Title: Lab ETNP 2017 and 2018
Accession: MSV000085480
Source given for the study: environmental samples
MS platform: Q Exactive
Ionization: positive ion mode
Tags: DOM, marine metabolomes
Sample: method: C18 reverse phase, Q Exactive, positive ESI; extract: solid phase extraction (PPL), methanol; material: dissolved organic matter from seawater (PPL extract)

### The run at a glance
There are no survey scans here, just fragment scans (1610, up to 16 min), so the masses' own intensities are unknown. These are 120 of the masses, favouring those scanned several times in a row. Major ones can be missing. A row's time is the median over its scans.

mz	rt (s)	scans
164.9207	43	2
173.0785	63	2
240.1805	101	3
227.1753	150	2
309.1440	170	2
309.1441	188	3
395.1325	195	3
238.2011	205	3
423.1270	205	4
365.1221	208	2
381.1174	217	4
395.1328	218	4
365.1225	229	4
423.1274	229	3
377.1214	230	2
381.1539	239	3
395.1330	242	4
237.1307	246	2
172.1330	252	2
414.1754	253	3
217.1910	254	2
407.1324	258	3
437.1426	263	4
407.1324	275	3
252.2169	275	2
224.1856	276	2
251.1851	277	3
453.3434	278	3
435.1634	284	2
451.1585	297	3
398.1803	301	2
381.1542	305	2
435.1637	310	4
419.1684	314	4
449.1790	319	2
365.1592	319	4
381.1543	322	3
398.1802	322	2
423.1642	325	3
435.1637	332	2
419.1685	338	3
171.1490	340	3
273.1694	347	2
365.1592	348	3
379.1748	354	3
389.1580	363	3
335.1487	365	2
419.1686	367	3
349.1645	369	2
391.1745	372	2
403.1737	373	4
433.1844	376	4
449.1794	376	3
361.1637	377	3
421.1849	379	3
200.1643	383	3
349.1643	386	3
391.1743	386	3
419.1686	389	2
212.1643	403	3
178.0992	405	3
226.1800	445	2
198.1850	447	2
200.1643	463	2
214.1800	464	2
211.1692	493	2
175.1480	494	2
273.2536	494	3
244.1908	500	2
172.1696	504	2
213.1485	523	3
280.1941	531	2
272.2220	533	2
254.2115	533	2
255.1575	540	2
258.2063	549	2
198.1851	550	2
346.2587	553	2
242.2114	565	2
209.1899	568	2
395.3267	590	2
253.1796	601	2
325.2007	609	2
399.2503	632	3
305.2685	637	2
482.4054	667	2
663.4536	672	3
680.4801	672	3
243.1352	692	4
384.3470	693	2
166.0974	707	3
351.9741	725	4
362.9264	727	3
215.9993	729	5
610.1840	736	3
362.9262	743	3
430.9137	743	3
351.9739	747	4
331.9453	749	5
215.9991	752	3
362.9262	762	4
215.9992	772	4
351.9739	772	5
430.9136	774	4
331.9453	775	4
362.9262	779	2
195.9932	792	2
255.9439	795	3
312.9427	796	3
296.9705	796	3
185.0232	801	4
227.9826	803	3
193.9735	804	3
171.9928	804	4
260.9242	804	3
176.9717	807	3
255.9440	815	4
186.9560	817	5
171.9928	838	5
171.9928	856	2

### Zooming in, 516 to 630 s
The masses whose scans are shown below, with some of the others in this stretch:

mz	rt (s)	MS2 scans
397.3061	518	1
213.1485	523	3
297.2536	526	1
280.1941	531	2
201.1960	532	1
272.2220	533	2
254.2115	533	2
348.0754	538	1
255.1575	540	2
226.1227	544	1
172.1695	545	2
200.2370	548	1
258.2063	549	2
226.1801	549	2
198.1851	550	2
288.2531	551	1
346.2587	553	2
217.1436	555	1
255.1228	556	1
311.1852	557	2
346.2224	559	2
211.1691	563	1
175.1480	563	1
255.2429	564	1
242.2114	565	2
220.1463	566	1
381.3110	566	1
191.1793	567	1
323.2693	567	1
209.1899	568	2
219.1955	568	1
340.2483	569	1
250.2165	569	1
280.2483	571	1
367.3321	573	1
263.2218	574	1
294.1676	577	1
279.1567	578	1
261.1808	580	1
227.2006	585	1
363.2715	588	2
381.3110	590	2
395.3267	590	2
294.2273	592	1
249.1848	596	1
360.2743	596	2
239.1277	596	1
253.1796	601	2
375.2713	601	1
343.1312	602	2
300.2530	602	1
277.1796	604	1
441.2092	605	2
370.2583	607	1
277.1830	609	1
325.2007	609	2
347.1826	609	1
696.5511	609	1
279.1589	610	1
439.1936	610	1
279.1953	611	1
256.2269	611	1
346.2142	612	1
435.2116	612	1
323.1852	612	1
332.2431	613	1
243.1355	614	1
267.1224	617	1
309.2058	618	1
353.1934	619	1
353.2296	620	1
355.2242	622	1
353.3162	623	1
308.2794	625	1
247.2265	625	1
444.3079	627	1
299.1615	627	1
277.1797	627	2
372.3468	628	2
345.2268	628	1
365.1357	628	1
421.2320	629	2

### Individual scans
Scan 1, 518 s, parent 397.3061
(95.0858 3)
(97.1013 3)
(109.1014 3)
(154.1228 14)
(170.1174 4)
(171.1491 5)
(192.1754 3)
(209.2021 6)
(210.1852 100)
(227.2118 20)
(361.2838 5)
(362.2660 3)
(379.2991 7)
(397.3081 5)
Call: Ion formula C22H41N2O4+; adduct and structure open.
Fragment ions: 154.1228 C9H16NO+; 170.1174 C9H16NO2+; 171.1491 C9H19N2O+; 209.2021 C13H25N2+; 210.1852 C13H24NO+; 227.2118 C13H27N2O+; 361.2838 C22H37N2O2+ (loss of 2 H2O); 397.3081 C22H41N2O4+ (precursor)

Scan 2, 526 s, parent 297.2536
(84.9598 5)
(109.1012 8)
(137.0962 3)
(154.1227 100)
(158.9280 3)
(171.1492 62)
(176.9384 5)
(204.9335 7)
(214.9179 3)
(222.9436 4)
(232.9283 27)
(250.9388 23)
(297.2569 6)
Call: Small ions: 171.1492 C9H19N2O+, 154.1227 C9H16NO+, 109.1012 C8H13+. Tentative formulas, best first: C17H33N2O2+ 0.21. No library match.

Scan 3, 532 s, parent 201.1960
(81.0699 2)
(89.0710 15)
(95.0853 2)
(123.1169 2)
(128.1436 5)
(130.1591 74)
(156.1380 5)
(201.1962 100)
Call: C11H25N2O+; most likely C11H24N2O as [M+H]+. No structure assigned.
Fragment ions: 89.0710 C3H9N2O+; 128.1436 C8H18N+ (loss of C3H7NO); 130.1591 C8H20N+ (loss of C3H5NO); 156.1380 C9H18NO+ (loss of C2H7N); 201.1962 C11H25N2O+ (precursor)

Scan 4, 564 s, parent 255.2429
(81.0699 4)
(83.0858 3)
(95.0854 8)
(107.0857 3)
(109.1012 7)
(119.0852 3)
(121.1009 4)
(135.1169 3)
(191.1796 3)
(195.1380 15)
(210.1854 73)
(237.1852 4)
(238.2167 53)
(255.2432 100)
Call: Ion formula C15H31N2O+; adduct and structure open.
Fragment ions: 81.0699 C6H9+; 95.0854 C7H11+; 107.0857 C8H11+; 109.1012 C8H13+; 121.1009 C9H13+; 135.1169 C10H15+; 210.1854 C13H24NO+ (loss of C2H7N); 238.2167 C15H28NO+ (loss of NH3); 255.2432 C15H31N2O+ (precursor)

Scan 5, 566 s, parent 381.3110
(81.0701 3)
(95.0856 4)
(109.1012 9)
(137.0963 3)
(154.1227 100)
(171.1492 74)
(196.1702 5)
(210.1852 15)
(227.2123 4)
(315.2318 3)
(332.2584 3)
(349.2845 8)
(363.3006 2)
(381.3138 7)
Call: Ion formula probably C22H41N2O3+.
Fragment ions: 95.0856 C7H11+; 109.1012 C8H13+; 154.1227 C9H16NO+; 171.1492 C9H19N2O+; 196.1702 C12H22NO+; 210.1852 C13H24NO+; 349.2845 C21H37N2O2+ (loss of CH4O); 381.3138 C22H41N2O3+ (precursor)

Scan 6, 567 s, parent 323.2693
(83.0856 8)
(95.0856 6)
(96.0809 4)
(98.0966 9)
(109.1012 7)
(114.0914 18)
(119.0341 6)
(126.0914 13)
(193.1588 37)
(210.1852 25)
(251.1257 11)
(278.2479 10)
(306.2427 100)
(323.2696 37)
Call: Ion formula C19H35N2O2+; adduct and structure open.
Fragment ions: 83.0856 C6H11+; 95.0856 C7H11+; 98.0966 C6H12N+; 109.1012 C8H13+; 114.0914 C6H12NO+; 126.0914 C7H12NO+; 193.1588 C13H21O+; 210.1852 C13H24NO+; 278.2479 C18H32NO+ (loss of CH3NO); 306.2427 C19H32NO2+ (loss of NH3); 323.2696 C19H35N2O2+ (precursor)

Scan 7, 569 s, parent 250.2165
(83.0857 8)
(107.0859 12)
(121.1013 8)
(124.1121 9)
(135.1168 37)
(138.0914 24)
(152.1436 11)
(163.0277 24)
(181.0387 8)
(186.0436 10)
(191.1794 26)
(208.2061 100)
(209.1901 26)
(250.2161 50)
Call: Ion formula C16H28NO+; adduct and structure open.
Fragment ions: 83.0857 C6H11+; 107.0859 C8H11+; 121.1013 C9H13+; 124.1121 C8H14N+; 135.1168 C10H15+; 138.0914 C8H12NO+; 152.1436 C10H18N+ (loss of C6H10O); 191.1794 C14H23+ (loss of C2H5NO); 208.2061 C14H26N+ (loss of C2H2O); 209.1901 C14H25O+ (loss of C2H3N); 250.2161 C16H28NO+ (precursor)

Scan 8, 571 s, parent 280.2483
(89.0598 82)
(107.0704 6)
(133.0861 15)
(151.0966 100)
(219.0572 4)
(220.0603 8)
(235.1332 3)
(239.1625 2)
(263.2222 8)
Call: C14H34NO4+; most likely C14H30O4 as [M+NH4]+. No structure assigned.
Structure candidates for C14H30O4 [M+NH4]+, most likely first: 2-[2-(2-octoxyethoxy)ethoxy]ethanol, CCCCCCCCOCCOCCOCCO: 0.43; not listed: 0.57
Fragment ions: 107.0704 C4H11O3+; 151.0966 C6H15O4+; 263.2222 C14H31O4+ (loss of NH3)

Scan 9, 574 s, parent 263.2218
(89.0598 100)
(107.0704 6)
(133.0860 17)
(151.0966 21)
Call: Elutes with scan 8, and together they fit one molecule, C14H30O4, as [M+NH4]+ there and [M+H]+ here. Likely 2-[2-(2-octoxyethoxy)ethoxy]ethanol, CCCCCCCCOCCOCCOCCO (C14H30O4, [M+H]+). Class: Organooxygen compounds.
Structure candidates for C14H30O4 [M+H]+, most likely first: 2-[2-(2-octoxyethoxy)ethoxy]ethanol, CCCCCCCCOCCOCCOCCO: 0.77; 2-[2-[2-(2-ethylhexoxy)ethoxy]ethoxy]ethanol, CCCCC(CC)COCCOCCOCCO: 0.03; not listed: 0.20
Fragment ions: 107.0704 C4H11O3+ (piece *OCCOCCO); 151.0966 C6H15O4+ (piece *OCCOCCOCCO)

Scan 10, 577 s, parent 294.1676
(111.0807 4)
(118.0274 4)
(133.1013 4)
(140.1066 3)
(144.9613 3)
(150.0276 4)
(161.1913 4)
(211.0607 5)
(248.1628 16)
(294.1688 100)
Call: Ion formula probably C14H25NNaO4+. This ion alone may not settle the call.
Fragment ions: 111.0807 C7H11O+; 133.1013 C10H13+; 140.1066 C8H14NO+; 248.1628 C13H23NNaO2+ (loss of CH2O2); 294.1688 C14H25NNaO4+ (precursor)

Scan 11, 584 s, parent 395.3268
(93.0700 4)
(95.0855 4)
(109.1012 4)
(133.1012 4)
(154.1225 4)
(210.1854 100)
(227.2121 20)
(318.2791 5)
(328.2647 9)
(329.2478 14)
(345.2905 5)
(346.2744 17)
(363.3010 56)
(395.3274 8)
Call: C23H43N2O3+; most likely C23H42N2O3 as [M+H]+. No structure assigned.
Fragment ions: 109.1012 C8H13+; 210.1854 C13H24NO+; 227.2121 C13H27N2O+; 318.2791 C21H36NO+ (loss of C2H7NO2); 328.2647 C22H34NO+; 345.2905 C22H37N2O+; 346.2744 C22H36NO2+; 363.3010 C22H39N2O2+ (loss of CH4O); 395.3274 C23H43N2O3+ (precursor)

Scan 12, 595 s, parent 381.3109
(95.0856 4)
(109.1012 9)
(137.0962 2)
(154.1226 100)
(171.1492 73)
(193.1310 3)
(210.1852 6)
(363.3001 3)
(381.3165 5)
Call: Ion formula probably C22H41N2O3+.
Fragment ions: 109.1012 C8H13+; 154.1226 C9H16NO+; 171.1492 C9H19N2O+; 210.1852 C13H24NO+

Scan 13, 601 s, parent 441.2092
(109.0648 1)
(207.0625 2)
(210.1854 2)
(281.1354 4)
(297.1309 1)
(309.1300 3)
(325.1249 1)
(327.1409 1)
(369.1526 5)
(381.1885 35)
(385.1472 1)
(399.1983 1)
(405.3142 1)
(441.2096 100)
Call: C20H34NaO9+; most likely C20H34O9 as [M+Na]+. No structure assigned.
Fragment ions: 207.0625 C9H12NaO4+; 281.1354 C13H22NaO5+; 309.1300 C14H22NaO6+; 369.1526 C16H26NaO8+ (loss of C4H8O); 381.1885 C18H30NaO7+ (loss of C2H4O2); 441.2096 C20H34NaO9+ (precursor)

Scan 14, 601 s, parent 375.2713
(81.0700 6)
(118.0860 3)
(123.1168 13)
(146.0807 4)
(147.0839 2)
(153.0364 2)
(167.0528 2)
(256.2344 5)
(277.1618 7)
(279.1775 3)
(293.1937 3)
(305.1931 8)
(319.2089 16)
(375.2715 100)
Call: Mass differences fit C4H8 to 319.2089. Small ions: 146.0807 C6H12NO3+, 123.1168 C9H15+, 118.0860 C5H12NO2+, 81.0700 C6H9+. No confident formula. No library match.

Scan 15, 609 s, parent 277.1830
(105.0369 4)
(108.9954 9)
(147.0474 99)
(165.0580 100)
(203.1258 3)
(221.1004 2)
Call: Tentative formulas, best first: C14H29O3S+ 0.77. If right, neutral C14H28O3S, [M+H]+. Under C14H29O3S+: assigned ions: 165.0580 C6H13O3S+, 147.0474 C6H11O2S+, 108.9954 C2H5O3S+. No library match.

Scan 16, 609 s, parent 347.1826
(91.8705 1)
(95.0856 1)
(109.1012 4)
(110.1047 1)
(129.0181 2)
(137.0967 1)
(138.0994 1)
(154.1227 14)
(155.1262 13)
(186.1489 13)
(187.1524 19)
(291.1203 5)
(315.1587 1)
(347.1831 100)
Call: Ion formula probably C18H28NaO5+. This scan alone may not settle the call.

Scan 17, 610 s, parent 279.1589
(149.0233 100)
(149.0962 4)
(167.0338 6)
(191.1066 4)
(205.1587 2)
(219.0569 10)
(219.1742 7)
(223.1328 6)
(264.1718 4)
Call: Tentatively Dibutyl phthalate, CCCCOC(=O)c1ccccc1C(=O)OCCCC or a related isomer (C16H22O4, [M+H]+). Class: Benzene and substituted derivatives.
Fragment ions: 149.0233 C8H5O3+; 167.0338 C8H7O4+; 191.1066 C12H15O2+ (loss of C4H8O2); 223.1328 C13H19O3+ (loss of C3H4O)

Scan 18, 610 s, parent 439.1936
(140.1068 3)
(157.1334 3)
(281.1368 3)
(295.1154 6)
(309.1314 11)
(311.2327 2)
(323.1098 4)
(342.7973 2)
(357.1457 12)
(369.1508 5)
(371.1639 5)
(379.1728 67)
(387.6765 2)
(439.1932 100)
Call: C20H32NaO9+; most likely C20H32O9 as [M+Na]+. No structure assigned.
Fragment ions: 281.1368 C13H22NaO5+; 295.1154 C13H20NaO6+; 309.1314 C14H22NaO6+; 323.1098 C14H20NaO7+; 369.1508 C16H26NaO8+ (loss of C4H6O); 379.1728 C18H28NaO7+ (loss of C2H4O2); 439.1932 C20H32NaO9+ (precursor)

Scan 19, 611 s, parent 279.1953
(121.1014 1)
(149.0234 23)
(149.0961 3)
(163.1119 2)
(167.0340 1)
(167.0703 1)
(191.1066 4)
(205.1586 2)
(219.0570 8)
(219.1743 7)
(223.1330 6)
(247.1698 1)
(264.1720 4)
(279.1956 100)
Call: C17H27O3+; most likely C17H26O3 as [M+H]+. No structure assigned.

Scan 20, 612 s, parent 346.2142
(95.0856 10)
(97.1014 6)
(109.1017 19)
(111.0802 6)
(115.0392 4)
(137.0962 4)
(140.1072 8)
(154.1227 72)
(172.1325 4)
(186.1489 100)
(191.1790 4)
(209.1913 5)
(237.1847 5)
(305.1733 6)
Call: Small ions: 154.1227 C9H16NO+, 140.1072 C8H14NO+, 111.0802 C7H11O+, 109.1017 C8H13+, 97.1014 C7H13+, 95.0856 C7H11+. Tentative formulas, best first: C17H33NO4P+ 0.09. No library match.

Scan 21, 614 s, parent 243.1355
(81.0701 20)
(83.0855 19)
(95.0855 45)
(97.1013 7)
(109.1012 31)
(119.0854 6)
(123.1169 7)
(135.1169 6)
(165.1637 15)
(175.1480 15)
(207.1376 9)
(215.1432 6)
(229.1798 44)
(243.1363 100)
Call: Small ions: 135.1169 C10H15+, 123.1169 C9H15+, 119.0854 C9H11+, 109.1012 C8H13+, 97.1013 C7H13+, 95.0855 C7H11+, 83.0855 C6H11+, 81.0701 C6H9+. No confident formula. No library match.

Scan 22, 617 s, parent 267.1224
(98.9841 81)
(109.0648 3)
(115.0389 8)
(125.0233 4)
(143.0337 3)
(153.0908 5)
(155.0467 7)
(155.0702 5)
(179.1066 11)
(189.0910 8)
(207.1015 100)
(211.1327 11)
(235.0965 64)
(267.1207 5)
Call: C14H19O5+; most likely C14H18O5 as [M+H]+. No structure assigned.
Fragment ions: 115.0389 C5H7O3+; 125.0233 C6H5O3+; 153.0908 C9H13O2+; 155.0702 C8H11O3+; 179.1066 C11H15O2+ (loss of C3H4O3); 189.0910 C12H13O2+ (loss of C2H6O3); 207.1015 C12H15O3+ (loss of C2H4O2); 211.1327 C12H19O3+ (loss of C2O2); 235.0965 C13H15O4+ (loss of CH4O); 267.1207 C14H19O5+ (precursor)

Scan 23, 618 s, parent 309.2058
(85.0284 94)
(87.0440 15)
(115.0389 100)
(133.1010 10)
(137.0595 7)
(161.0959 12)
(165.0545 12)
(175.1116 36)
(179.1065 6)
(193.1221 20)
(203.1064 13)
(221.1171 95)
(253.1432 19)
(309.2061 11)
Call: C18H29O4+; most likely C18H28O4 as [M+H]+. No structure assigned.
Fragment ions: 85.0284 C4H5O2+; 87.0440 C4H7O2+; 115.0389 C5H7O3+; 133.1010 C10H13+; 137.0595 C8H9O2+; 161.0959 C11H13O+; 165.0545 C9H9O3+; 175.1116 C12H15O+; 179.1065 C11H15O2+; 193.1221 C12H17O2+; 221.1171 C13H17O3+ (loss of C5H12O); 253.1432 C14H21O4+ (loss of C4H8); 309.2061 C18H29O4+ (precursor)

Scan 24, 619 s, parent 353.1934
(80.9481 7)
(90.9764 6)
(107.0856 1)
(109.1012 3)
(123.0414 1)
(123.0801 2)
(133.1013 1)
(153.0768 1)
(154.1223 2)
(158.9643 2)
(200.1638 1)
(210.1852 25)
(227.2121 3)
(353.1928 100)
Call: Ion formula probably C17H30NaO6+. This scan alone may not settle the call.

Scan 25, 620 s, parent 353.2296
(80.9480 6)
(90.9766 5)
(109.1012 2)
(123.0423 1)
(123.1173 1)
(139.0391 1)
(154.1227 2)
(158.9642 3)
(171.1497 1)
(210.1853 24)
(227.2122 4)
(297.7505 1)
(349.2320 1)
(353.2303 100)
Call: Small ions: 171.1497 C9H19N2O+, 154.1227 C9H16NO+, 109.1012 C8H13+. Tentative formulas, best first: C16H29N6O3+ 0.16. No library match.

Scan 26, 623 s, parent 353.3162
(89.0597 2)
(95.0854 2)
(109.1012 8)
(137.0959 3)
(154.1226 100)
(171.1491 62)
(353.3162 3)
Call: C21H41N2O2+; most likely C21H40N2O2 as [M+H]+. No structure assigned.
Fragment ions: 109.1012 C8H13+; 154.1226 C9H16NO+; 171.1491 C9H19N2O+; 353.3162 C21H41N2O2+ (precursor)

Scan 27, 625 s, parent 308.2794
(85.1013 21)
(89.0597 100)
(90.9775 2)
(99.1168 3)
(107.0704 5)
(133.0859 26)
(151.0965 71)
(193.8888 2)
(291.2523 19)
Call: Tentatively 2-[2-(2-decoxyethoxy)ethoxy]ethanol, CCCCCCCCCCOCCOCCOCCO or a related isomer (C16H34O4, [M+NH4]+). Class: Organooxygen compounds.
Fragment ions: 85.1013 C6H13+; 107.0704 C4H11O3+; 151.0965 C6H15O4+; 291.2523 C16H35O4+ (loss of NH3)

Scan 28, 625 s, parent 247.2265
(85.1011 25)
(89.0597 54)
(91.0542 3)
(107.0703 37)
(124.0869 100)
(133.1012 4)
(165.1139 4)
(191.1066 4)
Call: Ion formula C14H31O3+; adduct and structure open. Class: Organooxygen compounds.
Fragment ions: 85.1011 C6H13+; 107.0703 C4H11O3+

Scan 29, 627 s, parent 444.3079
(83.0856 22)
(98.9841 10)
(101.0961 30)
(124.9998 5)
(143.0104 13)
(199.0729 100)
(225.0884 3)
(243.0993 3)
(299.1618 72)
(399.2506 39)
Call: C20H47NO7P+; most likely C20H43O7P as [M+NH4]+. No structure assigned.
Structure candidates for C20H43O7P [M+NH4]+, most likely first: CCCCCCOCCOP(=O)(OCCOCCCC)OCCOCCCC (in silico): 0.10; not listed: 0.90
Fragment ions: 83.0856 C6H11+; 98.9841 H4O4P+; 101.0961 C6H13O+; 124.9998 C2H6O4P+; 143.0104 C2H8O5P+; 199.0729 C6H16O5P+; 299.1618 C12H28O6P+; 399.2506 C18H40O7P+ (loss of C2H7N)

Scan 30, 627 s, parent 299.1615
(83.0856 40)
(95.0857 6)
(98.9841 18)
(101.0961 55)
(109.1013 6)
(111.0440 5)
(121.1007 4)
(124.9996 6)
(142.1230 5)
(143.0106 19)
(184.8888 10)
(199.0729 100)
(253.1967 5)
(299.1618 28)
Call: [M+H]+ of C12H27O6P; probably Bis(2-butoxyethyl) hydrogen phosphate, CCCCOCCOP(=O)(O)OCCOCCCC or a near isomer. Class: Organic phosphoric acids and derivatives.
Structure candidates for C12H27O6P [M+H]+, most likely first: Bis(2-butoxyethyl) hydrogen phosphate, CCCCOCCOP(=O)(O)OCCOCCCC: 0.15; not listed: 0.85
Fragment ions: 83.0856 C6H11+; 95.0857 C7H11+; 98.9841 H4O4P+; 101.0961 C6H13O+; 109.1013 C8H13+; 111.0440 C6H7O2+; 121.1007 C9H13+; 124.9996 C2H6O4P+; 143.0106 C2H8O5P+; 199.0729 C6H16O5P+; 299.1618 C12H28O6P+ (precursor)

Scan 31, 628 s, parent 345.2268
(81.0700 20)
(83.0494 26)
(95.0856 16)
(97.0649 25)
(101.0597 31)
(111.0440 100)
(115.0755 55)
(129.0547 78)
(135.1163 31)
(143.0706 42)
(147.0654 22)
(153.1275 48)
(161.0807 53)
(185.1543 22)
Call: C18H33O6+; most likely C18H32O6 as [M+H]+. No structure assigned.
Fragment ions: 81.0700 C6H9+; 83.0494 C5H7O+; 95.0856 C7H11+; 97.0649 C6H9O+; 101.0597 C5H9O2+; 111.0440 C6H7O2+; 115.0755 C6H11O2+; 129.0547 C6H9O3+; 135.1163 C10H15+; 143.0706 C7H11O3+; 147.0654 C6H11O4+; 153.1275 C10H17O+; 161.0807 C7H13O4+; 185.1543 C11H21O2+

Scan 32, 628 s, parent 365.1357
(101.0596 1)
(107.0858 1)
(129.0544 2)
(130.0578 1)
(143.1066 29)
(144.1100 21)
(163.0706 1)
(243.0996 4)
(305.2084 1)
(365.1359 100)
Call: C20H22NaO5+; most likely C20H22O5 as [M+Na]+. No structure assigned. This scan alone may not settle the call.
Fragment ions: 129.0544 C6H9O3+; 143.1066 C8H15O2+; 243.0996 C13H16NaO3+; 365.1359 C20H22NaO5+ (precursor)

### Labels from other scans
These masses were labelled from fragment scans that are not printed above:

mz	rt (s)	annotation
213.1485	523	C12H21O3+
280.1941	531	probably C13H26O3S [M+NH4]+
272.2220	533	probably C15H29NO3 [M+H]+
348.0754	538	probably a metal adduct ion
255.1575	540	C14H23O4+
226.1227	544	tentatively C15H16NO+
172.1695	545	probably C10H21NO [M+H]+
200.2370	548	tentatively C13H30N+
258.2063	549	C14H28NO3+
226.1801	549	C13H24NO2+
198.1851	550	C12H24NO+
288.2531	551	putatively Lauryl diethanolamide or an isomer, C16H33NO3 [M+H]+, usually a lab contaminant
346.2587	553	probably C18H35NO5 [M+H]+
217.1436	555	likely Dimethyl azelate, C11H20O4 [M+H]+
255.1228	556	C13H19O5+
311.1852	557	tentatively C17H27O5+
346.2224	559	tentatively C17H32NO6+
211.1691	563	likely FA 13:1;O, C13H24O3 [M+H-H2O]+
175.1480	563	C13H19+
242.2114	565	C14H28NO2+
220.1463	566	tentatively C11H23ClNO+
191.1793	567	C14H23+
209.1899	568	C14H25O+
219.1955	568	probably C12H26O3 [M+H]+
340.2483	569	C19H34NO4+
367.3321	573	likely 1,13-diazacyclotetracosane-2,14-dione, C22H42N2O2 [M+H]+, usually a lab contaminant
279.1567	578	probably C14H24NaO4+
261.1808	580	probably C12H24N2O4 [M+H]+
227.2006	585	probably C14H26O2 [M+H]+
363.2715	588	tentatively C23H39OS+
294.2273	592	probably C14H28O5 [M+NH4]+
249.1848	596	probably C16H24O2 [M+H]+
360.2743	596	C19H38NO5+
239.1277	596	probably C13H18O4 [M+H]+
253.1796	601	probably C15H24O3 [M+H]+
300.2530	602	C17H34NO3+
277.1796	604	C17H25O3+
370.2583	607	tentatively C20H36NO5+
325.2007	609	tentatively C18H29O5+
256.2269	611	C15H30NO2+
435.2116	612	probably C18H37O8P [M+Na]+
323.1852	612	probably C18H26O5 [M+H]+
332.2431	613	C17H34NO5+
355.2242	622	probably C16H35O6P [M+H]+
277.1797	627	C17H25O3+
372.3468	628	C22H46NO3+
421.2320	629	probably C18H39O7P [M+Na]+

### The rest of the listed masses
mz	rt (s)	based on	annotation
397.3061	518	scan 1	C22H41N2O4+
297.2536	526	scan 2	unlabelled
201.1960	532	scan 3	probably C11H24N2O [M+H]+
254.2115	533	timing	probably [M+H-H2O]+ of the molecule that gives 272.2220 (C15H29NO3)
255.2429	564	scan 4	C15H31N2O+
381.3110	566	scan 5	tentatively C22H41N2O3+
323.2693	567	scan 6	C19H35N2O2+
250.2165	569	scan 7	C16H28NO+
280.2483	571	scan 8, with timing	probably [M+NH4]+ of the molecule that gives 263.2218 (likely 2-[2-(2-octoxyethoxy)ethoxy]ethanol), usually a lab contaminant
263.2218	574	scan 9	likely 2-[2-(2-octoxyethoxy)ethoxy]ethanol, C14H30O4 [M+H]+, usually a lab contaminant
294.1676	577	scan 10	tentatively C14H25NNaO4+
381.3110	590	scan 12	tentatively C22H41N2O3+
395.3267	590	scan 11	probably C23H42N2O3 [M+H]+
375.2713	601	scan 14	unlabelled
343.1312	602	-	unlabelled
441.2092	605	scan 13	probably C20H34O9 [M+Na]+
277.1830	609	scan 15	unlabelled
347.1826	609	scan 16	tentatively C18H28NaO5+
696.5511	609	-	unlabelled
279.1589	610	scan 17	tentatively Dibutyl phthalate or an isomer, C16H22O4 [M+H]+, usually a lab contaminant
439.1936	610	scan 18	probably C20H32O9 [M+Na]+
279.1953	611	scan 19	probably C17H26O3 [M+H]+
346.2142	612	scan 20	unlabelled
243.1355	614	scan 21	unlabelled
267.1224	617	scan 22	probably C14H18O5 [M+H]+
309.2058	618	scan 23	probably C18H28O4 [M+H]+
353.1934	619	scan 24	tentatively C17H30NaO6+
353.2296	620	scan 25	unlabelled
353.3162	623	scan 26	probably C21H40N2O2 [M+H]+
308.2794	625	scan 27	tentatively 2-[2-(2-decoxyethoxy)ethoxy]ethanol or an isomer, C16H34O4 [M+NH4]+, usually a lab contaminant
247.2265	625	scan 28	C14H31O3+
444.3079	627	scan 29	probably C20H43O7P [M+NH4]+
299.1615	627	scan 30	likely Bis(2-butoxyethyl) hydrogen phosphate or an isomer, C12H27O6P [M+H]+, usually a lab contaminant
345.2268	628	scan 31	probably C18H32O6 [M+H]+
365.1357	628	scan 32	probably C20H22O5 [M+Na]+

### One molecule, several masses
- At 533 s, 2 masses probably come from one molecule, C15H29NO3: 272.2220 [M+H]+ and 254.2115 [M+H-H2O]+.
- At 574 s, 2 masses probably come from one molecule, likely 2-[2-(2-octoxyethoxy)ethoxy]ethanol (C14H30O4), usually a lab contaminant: 263.2218 [M+H]+ and 280.2483 [M+NH4]+.